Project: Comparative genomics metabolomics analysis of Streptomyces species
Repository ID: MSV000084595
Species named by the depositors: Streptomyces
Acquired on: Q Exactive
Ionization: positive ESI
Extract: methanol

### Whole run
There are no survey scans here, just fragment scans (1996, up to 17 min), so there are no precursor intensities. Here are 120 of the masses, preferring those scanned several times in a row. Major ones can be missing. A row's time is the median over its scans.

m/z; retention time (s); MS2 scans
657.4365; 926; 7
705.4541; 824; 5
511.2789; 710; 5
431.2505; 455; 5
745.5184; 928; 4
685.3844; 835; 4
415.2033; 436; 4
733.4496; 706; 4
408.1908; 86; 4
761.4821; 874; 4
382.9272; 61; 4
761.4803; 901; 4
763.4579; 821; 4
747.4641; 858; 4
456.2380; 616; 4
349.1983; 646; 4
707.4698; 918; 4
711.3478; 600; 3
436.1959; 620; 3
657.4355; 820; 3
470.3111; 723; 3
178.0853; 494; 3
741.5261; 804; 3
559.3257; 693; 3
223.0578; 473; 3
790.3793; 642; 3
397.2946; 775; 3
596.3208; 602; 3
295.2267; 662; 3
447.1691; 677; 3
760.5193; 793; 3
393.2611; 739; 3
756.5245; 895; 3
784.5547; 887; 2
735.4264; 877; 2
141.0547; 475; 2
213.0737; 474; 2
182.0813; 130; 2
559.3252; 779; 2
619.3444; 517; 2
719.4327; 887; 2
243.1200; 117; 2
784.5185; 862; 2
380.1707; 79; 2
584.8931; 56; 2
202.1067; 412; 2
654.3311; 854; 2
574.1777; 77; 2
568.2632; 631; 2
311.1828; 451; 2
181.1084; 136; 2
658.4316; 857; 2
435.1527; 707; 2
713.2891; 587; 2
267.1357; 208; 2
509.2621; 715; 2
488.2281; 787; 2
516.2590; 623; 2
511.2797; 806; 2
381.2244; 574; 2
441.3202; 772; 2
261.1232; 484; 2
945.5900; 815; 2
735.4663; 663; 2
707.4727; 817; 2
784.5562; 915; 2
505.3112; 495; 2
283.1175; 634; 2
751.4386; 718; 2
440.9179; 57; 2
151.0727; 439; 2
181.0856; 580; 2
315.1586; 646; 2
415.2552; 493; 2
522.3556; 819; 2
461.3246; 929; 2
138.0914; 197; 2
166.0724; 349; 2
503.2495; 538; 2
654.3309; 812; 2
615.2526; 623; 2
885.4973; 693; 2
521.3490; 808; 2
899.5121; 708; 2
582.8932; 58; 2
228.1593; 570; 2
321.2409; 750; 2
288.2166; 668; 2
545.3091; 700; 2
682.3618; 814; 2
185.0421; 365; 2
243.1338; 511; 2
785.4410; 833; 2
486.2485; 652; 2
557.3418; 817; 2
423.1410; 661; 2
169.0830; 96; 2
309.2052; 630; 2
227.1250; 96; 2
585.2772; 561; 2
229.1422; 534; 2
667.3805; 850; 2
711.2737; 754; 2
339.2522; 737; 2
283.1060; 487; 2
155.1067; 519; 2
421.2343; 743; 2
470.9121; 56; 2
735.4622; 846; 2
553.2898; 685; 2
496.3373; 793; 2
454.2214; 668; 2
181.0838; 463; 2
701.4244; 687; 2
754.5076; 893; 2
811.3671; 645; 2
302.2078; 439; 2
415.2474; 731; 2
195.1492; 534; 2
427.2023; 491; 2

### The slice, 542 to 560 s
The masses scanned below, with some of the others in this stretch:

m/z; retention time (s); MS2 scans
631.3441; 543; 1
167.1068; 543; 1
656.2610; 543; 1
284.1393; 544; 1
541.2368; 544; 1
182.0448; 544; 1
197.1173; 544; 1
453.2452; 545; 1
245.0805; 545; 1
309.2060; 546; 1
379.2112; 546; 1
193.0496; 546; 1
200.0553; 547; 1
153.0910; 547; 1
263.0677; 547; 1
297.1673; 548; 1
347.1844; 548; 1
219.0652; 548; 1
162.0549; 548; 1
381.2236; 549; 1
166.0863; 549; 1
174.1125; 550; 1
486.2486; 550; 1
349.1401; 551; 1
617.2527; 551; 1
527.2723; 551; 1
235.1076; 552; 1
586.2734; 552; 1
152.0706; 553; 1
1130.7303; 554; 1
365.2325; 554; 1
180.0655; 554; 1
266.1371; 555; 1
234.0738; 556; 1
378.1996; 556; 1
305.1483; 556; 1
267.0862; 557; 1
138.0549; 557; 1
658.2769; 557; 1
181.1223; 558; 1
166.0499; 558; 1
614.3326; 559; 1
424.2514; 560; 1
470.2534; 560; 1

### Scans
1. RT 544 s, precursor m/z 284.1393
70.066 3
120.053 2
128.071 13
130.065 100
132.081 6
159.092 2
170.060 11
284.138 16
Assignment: Neutral formula C16H17N3O2 ([M+H]+); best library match cyclo(L-Trp-L-Pro), SMILES O=C1NC(Cc2c[nH]c3ccccc23)C(=O)N2CCCC12. Compound class: Organic acids and derivatives / Carboxylic acids and derivatives.
Peak formulas, by exact mass:
- 284.138: C16H18N3O2+ precursor
- 170.060: C11H8NO+
- 159.092: C10H11N2+ tryptophan immonium
- 132.081: C9H10N+
- 130.065: C9H8N+ indolylmethyl (quinolinium)
- 70.066: C4H8N+ pyrrolinium (proline/pyrrolidine immonium)

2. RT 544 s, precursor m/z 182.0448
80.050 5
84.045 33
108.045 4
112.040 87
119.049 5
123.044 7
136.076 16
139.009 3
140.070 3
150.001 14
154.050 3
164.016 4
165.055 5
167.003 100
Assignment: Best ion formula, uncertain: C8H8NO4+. A better scan would help confirm this.

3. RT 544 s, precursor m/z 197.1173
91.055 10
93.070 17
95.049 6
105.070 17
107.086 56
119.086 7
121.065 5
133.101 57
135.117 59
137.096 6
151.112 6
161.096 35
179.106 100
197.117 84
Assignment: Putatively Loliolide (C11H16O3, [M+H]+): CC1(C)CC(O)CC2(C)OC(=O)C=C12. Compound class: Organoheterocyclic compounds / Benzofurans.
Peak formulas, by exact mass:
- 197.117: C11H17O3+ precursor
- 179.106: C11H15O2+ (H2O lost)
- 161.096: C11H13O+ (2 H2O lost)
- 151.112: C10H15O+ (CH2O2 lost)
- 137.096: C9H13O+ (C2H4O2 lost)
- 135.117: C10H15+ (CH2O3 lost)
- 133.101: C10H13+ (CH2O2 + H2O lost)
- 121.065: C8H9O+ (C3H8O2 lost)
- 119.086: C9H11+ (C2H6O3 lost)
- 107.086: C8H11+ (C3H6O3 lost)
- 105.070: C8H9+ (C3H8O3 lost)
- 95.049: C6H7O+
- 93.070: C7H9+
- 91.055: C7H7+

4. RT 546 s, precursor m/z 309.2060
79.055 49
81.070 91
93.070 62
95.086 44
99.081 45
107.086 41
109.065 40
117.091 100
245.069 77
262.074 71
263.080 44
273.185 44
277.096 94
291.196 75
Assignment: Composition C18H29O4+; not identified further.
Peak formulas, by exact mass:
- 291.196: C18H27O3+ (H2O lost)
- 273.185: C18H25O2+ (2 H2O lost)
- 117.091: C6H13O2+
- 109.065: C7H9O+
- 107.086: C8H11+
- 99.081: C6H11O+
- 95.086: C7H11+
- 93.070: C7H9+
- 81.070: C6H9+
- 79.055: C6H7+

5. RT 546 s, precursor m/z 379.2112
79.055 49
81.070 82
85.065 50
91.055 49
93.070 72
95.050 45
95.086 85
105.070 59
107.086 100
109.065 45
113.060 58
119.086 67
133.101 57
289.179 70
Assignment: Low-mass fragments fit 133.101 C10H13+, 119.086 C9H11+, 113.060 C6H9O2+, 109.065 C7H9O+, 107.086 C8H11+, 105.070 C8H9+, 95.086 C7H11+, 95.050 C6H7O+, 93.070 C7H9+, 91.055 C7H7+, 85.065 C5H9O+, 81.070 C6H9+, 79.055 C6H7+.

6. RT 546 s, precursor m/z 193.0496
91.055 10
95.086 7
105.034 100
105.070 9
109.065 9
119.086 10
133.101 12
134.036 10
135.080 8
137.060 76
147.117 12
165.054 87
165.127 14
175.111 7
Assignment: Composition C10H9O4+; not identified further.
Peak formulas, by exact mass:
- 165.054: C9H9O3+ (CO lost)
- 137.060: C8H9O2+ (C2O2 lost)
- 134.036: C8H6O2+•
- 109.065: C7H9O+ (C3O3 lost)
- 105.070: C8H9+ (C2O4 lost)
- 105.034: C7H5O+ (C3H4O3 lost)
- 91.055: C7H7+

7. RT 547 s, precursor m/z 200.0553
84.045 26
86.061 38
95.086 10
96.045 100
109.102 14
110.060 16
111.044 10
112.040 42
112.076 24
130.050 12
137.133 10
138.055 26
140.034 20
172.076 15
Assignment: [M+H]+ of C8H9NO5; a weak lead is Clavulanic acid, O=C(O)C1C(=CCO)OC2CC(=O)N21 or something close to it.
Ranked candidates for C8H9NO5 [M+H]+:
- Clavulanic acid, O=C(O)C1C(=CCO)OC2CC(=O)N21, p=44%
- 2-(prop-2-ynoylamino)pentanedioic acid, C#CC(=O)NC(CCC(=O)O)C(=O)O, p=25%
- none of these, p=31%
Peak formulas, by exact mass:
- 140.034: C6H6NO3+ (C2H4O2 lost)
- 138.055: C7H8NO2+ (CH2O3 lost)
- 130.050: C5H8NO3+ (C3H2O2 lost)
- 112.076: C6H10NO+ (C2O4 lost)
- 112.040: C5H6NO2+ (C3H4O3 lost)
- 111.044: C6H7O2+ (C2H3NO3 lost)
- 110.060: C6H8NO+ (C2H2O4 lost)
- 96.045: C5H6NO+
- 86.061: C4H8NO+
- 84.045: C4H6NO+

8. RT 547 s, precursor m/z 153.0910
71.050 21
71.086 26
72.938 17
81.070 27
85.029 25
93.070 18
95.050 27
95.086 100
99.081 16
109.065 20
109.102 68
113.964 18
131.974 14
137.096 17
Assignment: Composition C9H13O2+; not identified further.
Peak formulas, by exact mass:
- 109.102: C8H13+ (CO2 lost)
- 109.065: C7H9O+ (C2H4O lost)
- 99.081: C6H11O+ (C3H2O lost)
- 95.086: C7H11+ (C2H2O2 lost)
- 95.050: C6H7O+ (C3H6O lost)
- 93.070: C7H9+ (C2H4O2 lost)
- 85.029: C4H5O2+ (C5H8 lost)
- 81.070: C6H9+ (C3H4O2 lost)
- 71.086: C5H11+ (C4H2O2 lost)
- 71.050: C4H7O+ (C5H6O lost)

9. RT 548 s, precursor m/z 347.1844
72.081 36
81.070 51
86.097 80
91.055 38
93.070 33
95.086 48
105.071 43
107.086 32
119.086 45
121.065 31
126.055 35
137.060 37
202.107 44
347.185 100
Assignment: Low-mass fragments fit 126.055 C6H8NO2+, 121.065 C8H9O+, 119.086 C9H11+, 107.086 C8H11+, 105.071 C8H9+, 95.086 C7H11+, 93.070 C7H9+, 91.055 C7H7+, 86.097 C5H12N+, 81.070 C6H9+, 72.081 C4H10N+.

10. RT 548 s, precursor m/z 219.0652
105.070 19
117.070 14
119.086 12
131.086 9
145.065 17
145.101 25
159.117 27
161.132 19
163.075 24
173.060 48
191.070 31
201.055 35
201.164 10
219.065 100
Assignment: Ion C12H11O4+, likely [M+H]+ of C12H10O4; structure open.
Ranked candidates for C12H10O4 [M+H]+:
- Orthosporinin, CC=Cc1cc2cc(O)cc(O)c2c(=O)o1, p=11%
- none of these, p=89%
Peak formulas, by exact mass:
- 219.065: C12H11O4+ precursor
- 201.055: C12H9O3+ (H2O lost)
- 191.070: C11H11O3+ (CO lost)
- 173.060: C11H9O2+ (CH2O2 lost)
- 163.075: C10H11O2+ (C2O2 lost)
- 145.065: C10H9O+ (C2H2O3 lost)
- 131.086: C10H11+ (C2O4 lost)
- 119.086: C9H11+ (C3O4 lost)
- 117.070: C9H9+
- 105.070: C8H9+

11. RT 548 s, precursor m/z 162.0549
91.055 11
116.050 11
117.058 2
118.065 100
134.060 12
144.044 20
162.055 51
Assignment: [M+H]+, C9H7NO2, O=C(O)c1c[nH]c2ccccc12, Indole-3-carboxylic acid [level 2] A positional isomer or stereoisomer could give the same spectrum. Class: Indoles and derivatives.
Peak formulas, by exact mass:
- 162.055: C9H8NO2+ precursor
- 144.044: C9H6NO+ (H2O lost)
- 134.060: C8H8NO+ (CO lost)
- 118.065: C8H8N+ (CO2 lost)
- 116.050: C8H6N+ (CH2O2 lost)
- 91.055: C7H7+ (C2HNO2 lost)

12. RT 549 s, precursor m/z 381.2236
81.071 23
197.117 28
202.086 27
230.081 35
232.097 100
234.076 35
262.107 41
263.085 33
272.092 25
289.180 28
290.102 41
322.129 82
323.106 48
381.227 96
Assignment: Low-mass fragments fit 81.071 C6H9+.

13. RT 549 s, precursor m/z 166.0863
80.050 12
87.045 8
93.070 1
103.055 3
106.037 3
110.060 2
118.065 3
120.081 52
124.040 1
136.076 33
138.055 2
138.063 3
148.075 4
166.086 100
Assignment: Composition C9H12NO2+; not identified further.
Peak formulas, by exact mass:
- 166.086: C9H12NO2+ precursor
- 148.075: C9H10NO+ (H2O lost)
- 136.076: C8H10NO+ (CH2O lost)
- 120.081: C8H10N+ (CH2O2 lost)
- 118.065: C8H8N+ (CH4O2 lost)
- 103.055: C8H7+ (CH5NO2 lost)
- 87.045: C4H7O2+ (C5H5N lost)
- 80.050: C5H6N+ (C4H6O2 lost)

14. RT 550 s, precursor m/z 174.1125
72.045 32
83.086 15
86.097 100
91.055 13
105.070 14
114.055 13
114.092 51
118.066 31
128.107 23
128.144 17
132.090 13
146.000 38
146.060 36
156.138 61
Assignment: Ion C8H16NO3+, likely [M+H]+ of C8H15NO3; structure open. Class: Carboxylic acids and derivatives.
Ranked candidates for C8H15NO3 [M+H]+:
- N-acetyl-l-leucine, CC(=O)NC(CC(C)C)C(=O)O, p=8%
- N-acetyl-d-norleucine, CCCCC(NC(C)=O)C(=O)O, p=6%
- N-Acetyl-allo-isoleucine, CCC(C)C(NC(C)=O)C(=O)O, p=4%
- none of these, p=82%
Peak formulas, by exact mass:
- 128.107: C7H14NO+ (CH2O2 lost)
- 114.092: C6H12NO+ (C2H4O2 lost)
- 114.055: C5H8NO2+ (C3H8O lost)
- 91.055: C7H7+
- 86.097: C5H12N+ (C3H4O3 lost)
- 83.086: C6H11+ (C2H5NO3 lost)
- 72.045: C3H6NO+

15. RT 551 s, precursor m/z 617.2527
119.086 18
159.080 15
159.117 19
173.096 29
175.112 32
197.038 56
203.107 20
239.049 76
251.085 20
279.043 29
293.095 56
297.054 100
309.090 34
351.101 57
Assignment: Low-mass fragments fit 159.117 C12H15+, 119.086 C9H11+.

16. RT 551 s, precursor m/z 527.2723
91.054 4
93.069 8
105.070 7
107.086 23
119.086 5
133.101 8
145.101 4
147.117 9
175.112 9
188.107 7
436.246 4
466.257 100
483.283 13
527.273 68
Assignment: Mass differences fit CO2 to 483.283. Low-mass fragments fit 147.117 C11H15+, 133.101 C10H13+, 119.086 C9H11+, 107.086 C8H11+, 105.070 C8H9+. Ranked ion formulas (unconfirmed): C27H40N2NaO7+ 0.11.

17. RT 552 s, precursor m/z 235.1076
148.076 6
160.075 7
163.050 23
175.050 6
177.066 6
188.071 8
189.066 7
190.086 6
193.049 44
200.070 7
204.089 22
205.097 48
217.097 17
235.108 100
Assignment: Ion C12H15N2O3+, likely [M+H]+ of C12H14N2O3; structure open.
Peak formulas, by exact mass:
- 235.108: C12H15N2O3+ precursor
- 217.097: C12H13N2O2+ (H2O lost)
- 205.097: C11H13N2O2+ (CH2O lost)
- 204.089: C11H12N2O2+•
- 200.070: C12H10NO2+ (H2O + NH3 lost)
- 190.086: C11H12NO2+ (CH3NO lost)
- 189.066: C10H9N2O2+ (C2H6O lost)
- 188.071: C11H10NO2+ (CH5NO lost)
- 177.066: C9H9N2O2+ (C3H6O lost)
- 175.050: C9H7N2O2+ (C3H8O lost)
- 163.050: C8H7N2O2+ (C4H8O lost)
- 160.075: C10H10NO+ (C2H5NO2 lost)
- 148.076: C9H10NO+ (C3H5NO2 lost)

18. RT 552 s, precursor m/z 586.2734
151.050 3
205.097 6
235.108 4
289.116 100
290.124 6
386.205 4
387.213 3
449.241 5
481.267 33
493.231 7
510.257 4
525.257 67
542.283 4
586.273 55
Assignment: Ion C25H40N5O11+, likely [M+H]+ of C25H39N5O11; structure open. A better scan would help confirm this.
Peak formulas, by exact mass:
- 586.273: C25H40N5O11+ precursor
- 525.257: C24H37N4O9+ (CH3NO2 lost)
- 510.257: C23H36N5O8+ (C2H4O3 lost)
- 493.231: C23H33N4O8+ (C2H7NO3 lost)
- 481.267: C23H37N4O7+
- 386.205: C16H28N5O6+
- 290.124: C12H20NO7+
- 289.116: C10H17N4O6+
- 205.097: C11H13N2O2+

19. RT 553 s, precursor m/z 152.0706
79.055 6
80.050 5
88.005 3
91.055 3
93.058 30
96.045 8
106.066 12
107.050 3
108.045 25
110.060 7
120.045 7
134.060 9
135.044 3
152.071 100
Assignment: Composition C8H10NO2+; not identified further. May be an in-source fragment.
Peak formulas, by exact mass:
- 152.071: C8H10NO2+ precursor
- 135.044: C8H7O2+ (NH3 lost)
- 134.060: C8H8NO+ (H2O lost)
- 120.045: C7H6NO+ (CH4O lost)
- 110.060: C6H8NO+ (C2H2O lost)
- 108.045: C6H6NO+ (C2H4O lost)
- 107.050: C7H7O+ (CH3NO lost)
- 106.066: C7H8N+ (CH2O2 lost)
- 96.045: C5H6NO+ (C3H4O lost)
- 93.058: C6H7N+•
- 91.055: C7H7+ (CH3NO2 lost)
- 80.050: C5H6N+ (C3H4O2 lost)
- 79.055: C6H7+ (C2H3NO2 lost)

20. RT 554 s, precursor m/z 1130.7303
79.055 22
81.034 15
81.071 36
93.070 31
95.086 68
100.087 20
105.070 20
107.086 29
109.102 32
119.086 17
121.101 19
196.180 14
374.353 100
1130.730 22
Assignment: Ion C58H104N3O18+, likely [M+H]+ of C58H103N3O18; structure open. Class: Macrolides and analogues.
Peak formulas, by exact mass:
- 1130.730: C58H104N3O18+ precursor
- 374.353: C24H44N3+
- 196.180: C11H22N3+
- 121.101: C9H13+
- 119.086: C9H11+
- 109.102: C8H13+
- 107.086: C8H11+
- 105.070: C8H9+
- 100.087: C4H10N3+
- 95.086: C7H11+
- 93.070: C7H9+
- 81.071: C6H9+
- 81.034: C5H5O+
- 79.055: C6H7+

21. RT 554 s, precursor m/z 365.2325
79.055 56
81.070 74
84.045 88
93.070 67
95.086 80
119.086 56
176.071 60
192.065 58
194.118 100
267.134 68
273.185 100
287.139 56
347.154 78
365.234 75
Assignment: Low-mass fragments fit 119.086 C9H11+, 95.086 C7H11+, 93.070 C7H9+, 84.045 C4H6NO+, 81.070 C6H9+, 79.055 C6H7+.

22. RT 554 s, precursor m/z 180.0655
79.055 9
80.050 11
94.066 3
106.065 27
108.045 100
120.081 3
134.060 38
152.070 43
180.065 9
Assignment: Composition C9H10NO3+; not identified further.
Ranked candidates:
- 2-[2-formyl-5-(hydroxymethyl)pyrrol-1-yl]propanoic acid, CC(C(=O)O)n1c(C=O)ccc1CO as [M+H-H2O]+ (in silico), p=17%
- CC1C(=O)OCc2ccc(C=O)n21 as [M+H]+, p=4%
- none of these, p=79%
Peak formulas, by exact mass:
- 180.065: C9H10NO3+ precursor
- 152.070: C8H10NO2+ (CO lost)
- 134.060: C8H8NO+ (CH2O2 lost)
- 108.045: C6H6NO+ (C3H4O2 lost)
- 106.065: C7H8N+ (C2H2O3 lost)
- 80.050: C5H6N+
- 79.055: C6H7+

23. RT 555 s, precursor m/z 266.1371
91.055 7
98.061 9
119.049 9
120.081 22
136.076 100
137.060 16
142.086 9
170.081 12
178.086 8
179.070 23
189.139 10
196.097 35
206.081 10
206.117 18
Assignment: Ion C12H21NNaO4+, likely [M+Na]+ of C12H21NO4; structure open. A better scan would help confirm this.
Peak formulas, by exact mass:
- 206.117: C12H16NO2+
- 196.097: C10H14NO3+
- 179.070: C10H11O3+
- 178.086: C10H12NO2+
- 170.081: C8H12NO3+ (C4H9NaO lost)
- 142.086: C7H12NO2+
- 137.060: C8H9O2+
- 136.076: C8H10NO+
- 120.081: C8H10N+
- 119.049: C8H7O+
- 98.061: C5H8NO+
- 91.055: C7H7+

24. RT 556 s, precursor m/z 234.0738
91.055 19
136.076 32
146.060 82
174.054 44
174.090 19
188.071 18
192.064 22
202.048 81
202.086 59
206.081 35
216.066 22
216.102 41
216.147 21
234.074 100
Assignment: Best ion formula, uncertain: C10H13NNaO4+.
Peak formulas, by exact mass:
- 234.074: C10H13NNaO4+ precursor
- 202.048: C9H9NNaO3+ (CH4O lost)
- 192.064: C8H11NNaO3+ (C2H2O lost)
- 174.054: C10H8NO2+
- 146.060: C9H8NO+
- 136.076: C8H10NO+ (C2H3NaO3 lost)
- 91.055: C7H7+

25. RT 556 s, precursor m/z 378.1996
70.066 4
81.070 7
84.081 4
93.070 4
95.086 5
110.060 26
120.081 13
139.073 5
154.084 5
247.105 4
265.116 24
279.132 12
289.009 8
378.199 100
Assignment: Best ion formula, uncertain: C17H29N3NaO5+.
Peak formulas, by exact mass:
- 378.199: C17H29N3NaO5+ precursor
- 279.132: C12H20N2NaO4+ (C5H9NO lost)
- 265.116: C11H18N2NaO4+
- 247.105: C11H16N2NaO3+
- 154.084: C6H13NNaO2+
- 139.073: C6H12NaO2+
- 120.081: C8H10N+
- 110.060: C6H8NO+
- 95.086: C7H11+
- 93.070: C7H9+
- 84.081: C5H10N+
- 81.070: C6H9+
- 70.066: C4H8N+

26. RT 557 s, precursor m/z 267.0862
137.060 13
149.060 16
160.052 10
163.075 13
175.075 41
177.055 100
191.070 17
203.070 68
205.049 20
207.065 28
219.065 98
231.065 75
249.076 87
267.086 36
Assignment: Composition C13H15O6+; not identified further.
Peak formulas, by exact mass:
- 267.086: C13H15O6+ precursor
- 249.076: C13H13O5+ (H2O lost)
- 231.065: C13H11O4+ (2 H2O lost)
- 219.065: C12H11O4+ (CH4O2 lost)
- 207.065: C11H11O4+ (C2H4O2 lost)
- 205.049: C11H9O4+ (C2H6O2 lost)
- 203.070: C12H11O3+ (CH2O2 + H2O lost)
- 191.070: C11H11O3+ (C2H4O3 lost)
- 177.055: C10H9O3+ (C3H6O3 lost)
- 175.075: C11H11O2+ (C2H4O4 lost)
- 163.075: C10H11O2+
- 160.052: C10H8O2+•
- 149.060: C9H9O2+
- 137.060: C8H9O2+

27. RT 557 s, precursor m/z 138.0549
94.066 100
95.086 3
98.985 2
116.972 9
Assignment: Composition C7H8NO2+; not identified further.
Peak formulas, by exact mass:
- 94.066: C6H8N+ (CO2 lost)

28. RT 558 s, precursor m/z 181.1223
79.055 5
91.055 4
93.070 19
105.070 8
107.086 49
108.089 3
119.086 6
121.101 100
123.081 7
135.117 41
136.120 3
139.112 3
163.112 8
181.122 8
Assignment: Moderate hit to Dihydroactinidiolide, O=C1C=C2C(C)(C)CCCC2(C)O1; C11H16O2 as [M+H]+. The formula is firmer than the structure. Compound class: Organoheterocyclic compounds / Benzofurans.
Peak formulas, by exact mass:
- 181.122: C11H17O2+ precursor
- 163.112: C11H15O+ (H2O lost)
- 135.117: C10H15+ (CH2O2 lost)
- 123.081: C8H11O+ (C3H6O lost)
- 121.101: C9H13+ (C2H4O2 lost)
- 119.086: C9H11+ (C2H6O2 lost)
- 107.086: C8H11+ (C3H6O2 lost)
- 105.070: C8H9+ (C3H8O2 lost)
- 93.070: C7H9+ (C4H8O2 lost)
- 91.055: C7H7+ (C4H10O2 lost)
- 79.055: C6H7+

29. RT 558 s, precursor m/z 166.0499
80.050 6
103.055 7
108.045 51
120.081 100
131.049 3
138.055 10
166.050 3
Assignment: Ion C8H8NO3+, likely [M+H]+ of C8H7NO3; structure open. Some main peaks are unassigned, so the spectrum may be mixed.

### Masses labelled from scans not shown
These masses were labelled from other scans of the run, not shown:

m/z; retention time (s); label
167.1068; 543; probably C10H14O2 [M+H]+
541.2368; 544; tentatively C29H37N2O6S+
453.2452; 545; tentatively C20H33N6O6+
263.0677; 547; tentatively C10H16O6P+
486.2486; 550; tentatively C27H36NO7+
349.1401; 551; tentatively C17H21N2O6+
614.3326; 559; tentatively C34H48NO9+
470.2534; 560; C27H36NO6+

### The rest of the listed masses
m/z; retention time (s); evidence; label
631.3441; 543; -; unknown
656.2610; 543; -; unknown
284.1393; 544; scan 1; putatively cyclo(L-Trp-L-Pro), C16H17N3O2 [M+H]+
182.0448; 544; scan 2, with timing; probably [M+H-H2O]+ of the molecule that gives 200.0553 (tentatively Clavulanic acid or an isomer)
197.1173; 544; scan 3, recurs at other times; putatively Loliolide, C11H16O3 [M+H]+ (perhaps background, or a peak's tail)
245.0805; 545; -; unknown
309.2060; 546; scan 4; C18H29O4+
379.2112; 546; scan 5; unknown
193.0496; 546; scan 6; C10H9O4+
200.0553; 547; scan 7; tentatively Clavulanic acid or an isomer, C8H9NO5 [M+H]+
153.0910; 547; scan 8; C9H13O2+
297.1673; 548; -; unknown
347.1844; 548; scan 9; unknown
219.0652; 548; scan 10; probably C12H10O4 [M+H]+
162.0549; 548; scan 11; putatively Indole-3-carboxylic acid, C9H7NO2 [M+H]+
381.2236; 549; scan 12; unknown
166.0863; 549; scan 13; C9H12NO2+
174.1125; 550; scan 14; probably C8H15NO3 [M+H]+
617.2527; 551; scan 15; unknown
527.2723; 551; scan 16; unknown
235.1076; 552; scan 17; probably C12H14N2O3 [M+H]+
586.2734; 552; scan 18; probably C25H39N5O11 [M+H]+
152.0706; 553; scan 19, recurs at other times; C8H10NO2+ (perhaps background, or a peak's tail)
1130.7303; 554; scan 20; probably C58H103N3O18 [M+H]+
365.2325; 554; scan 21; unknown
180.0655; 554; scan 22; C9H10NO3+
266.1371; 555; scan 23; probably C12H21NO4 [M+Na]+
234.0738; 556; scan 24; tentatively C10H13NNaO4+
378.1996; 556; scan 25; tentatively C17H29N3NaO5+
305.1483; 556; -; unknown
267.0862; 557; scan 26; C13H15O6+
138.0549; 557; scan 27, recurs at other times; C7H8NO2+ (perhaps background, or a peak's tail)
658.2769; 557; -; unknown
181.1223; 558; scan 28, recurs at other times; tentatively Dihydroactinidiolide or an isomer, C11H16O2 [M+H]+ (perhaps background, or a peak's tail)
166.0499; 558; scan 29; probably C8H7NO3 [M+H]+ (the spectrum may be mixed)
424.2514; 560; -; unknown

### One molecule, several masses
- At 547 s, 2 masses probably come from one molecule, tentatively Clavulanic acid or an isomer (C8H9NO5): 200.0553 [M+H]+ and 182.0448 [M+H-H2O]+.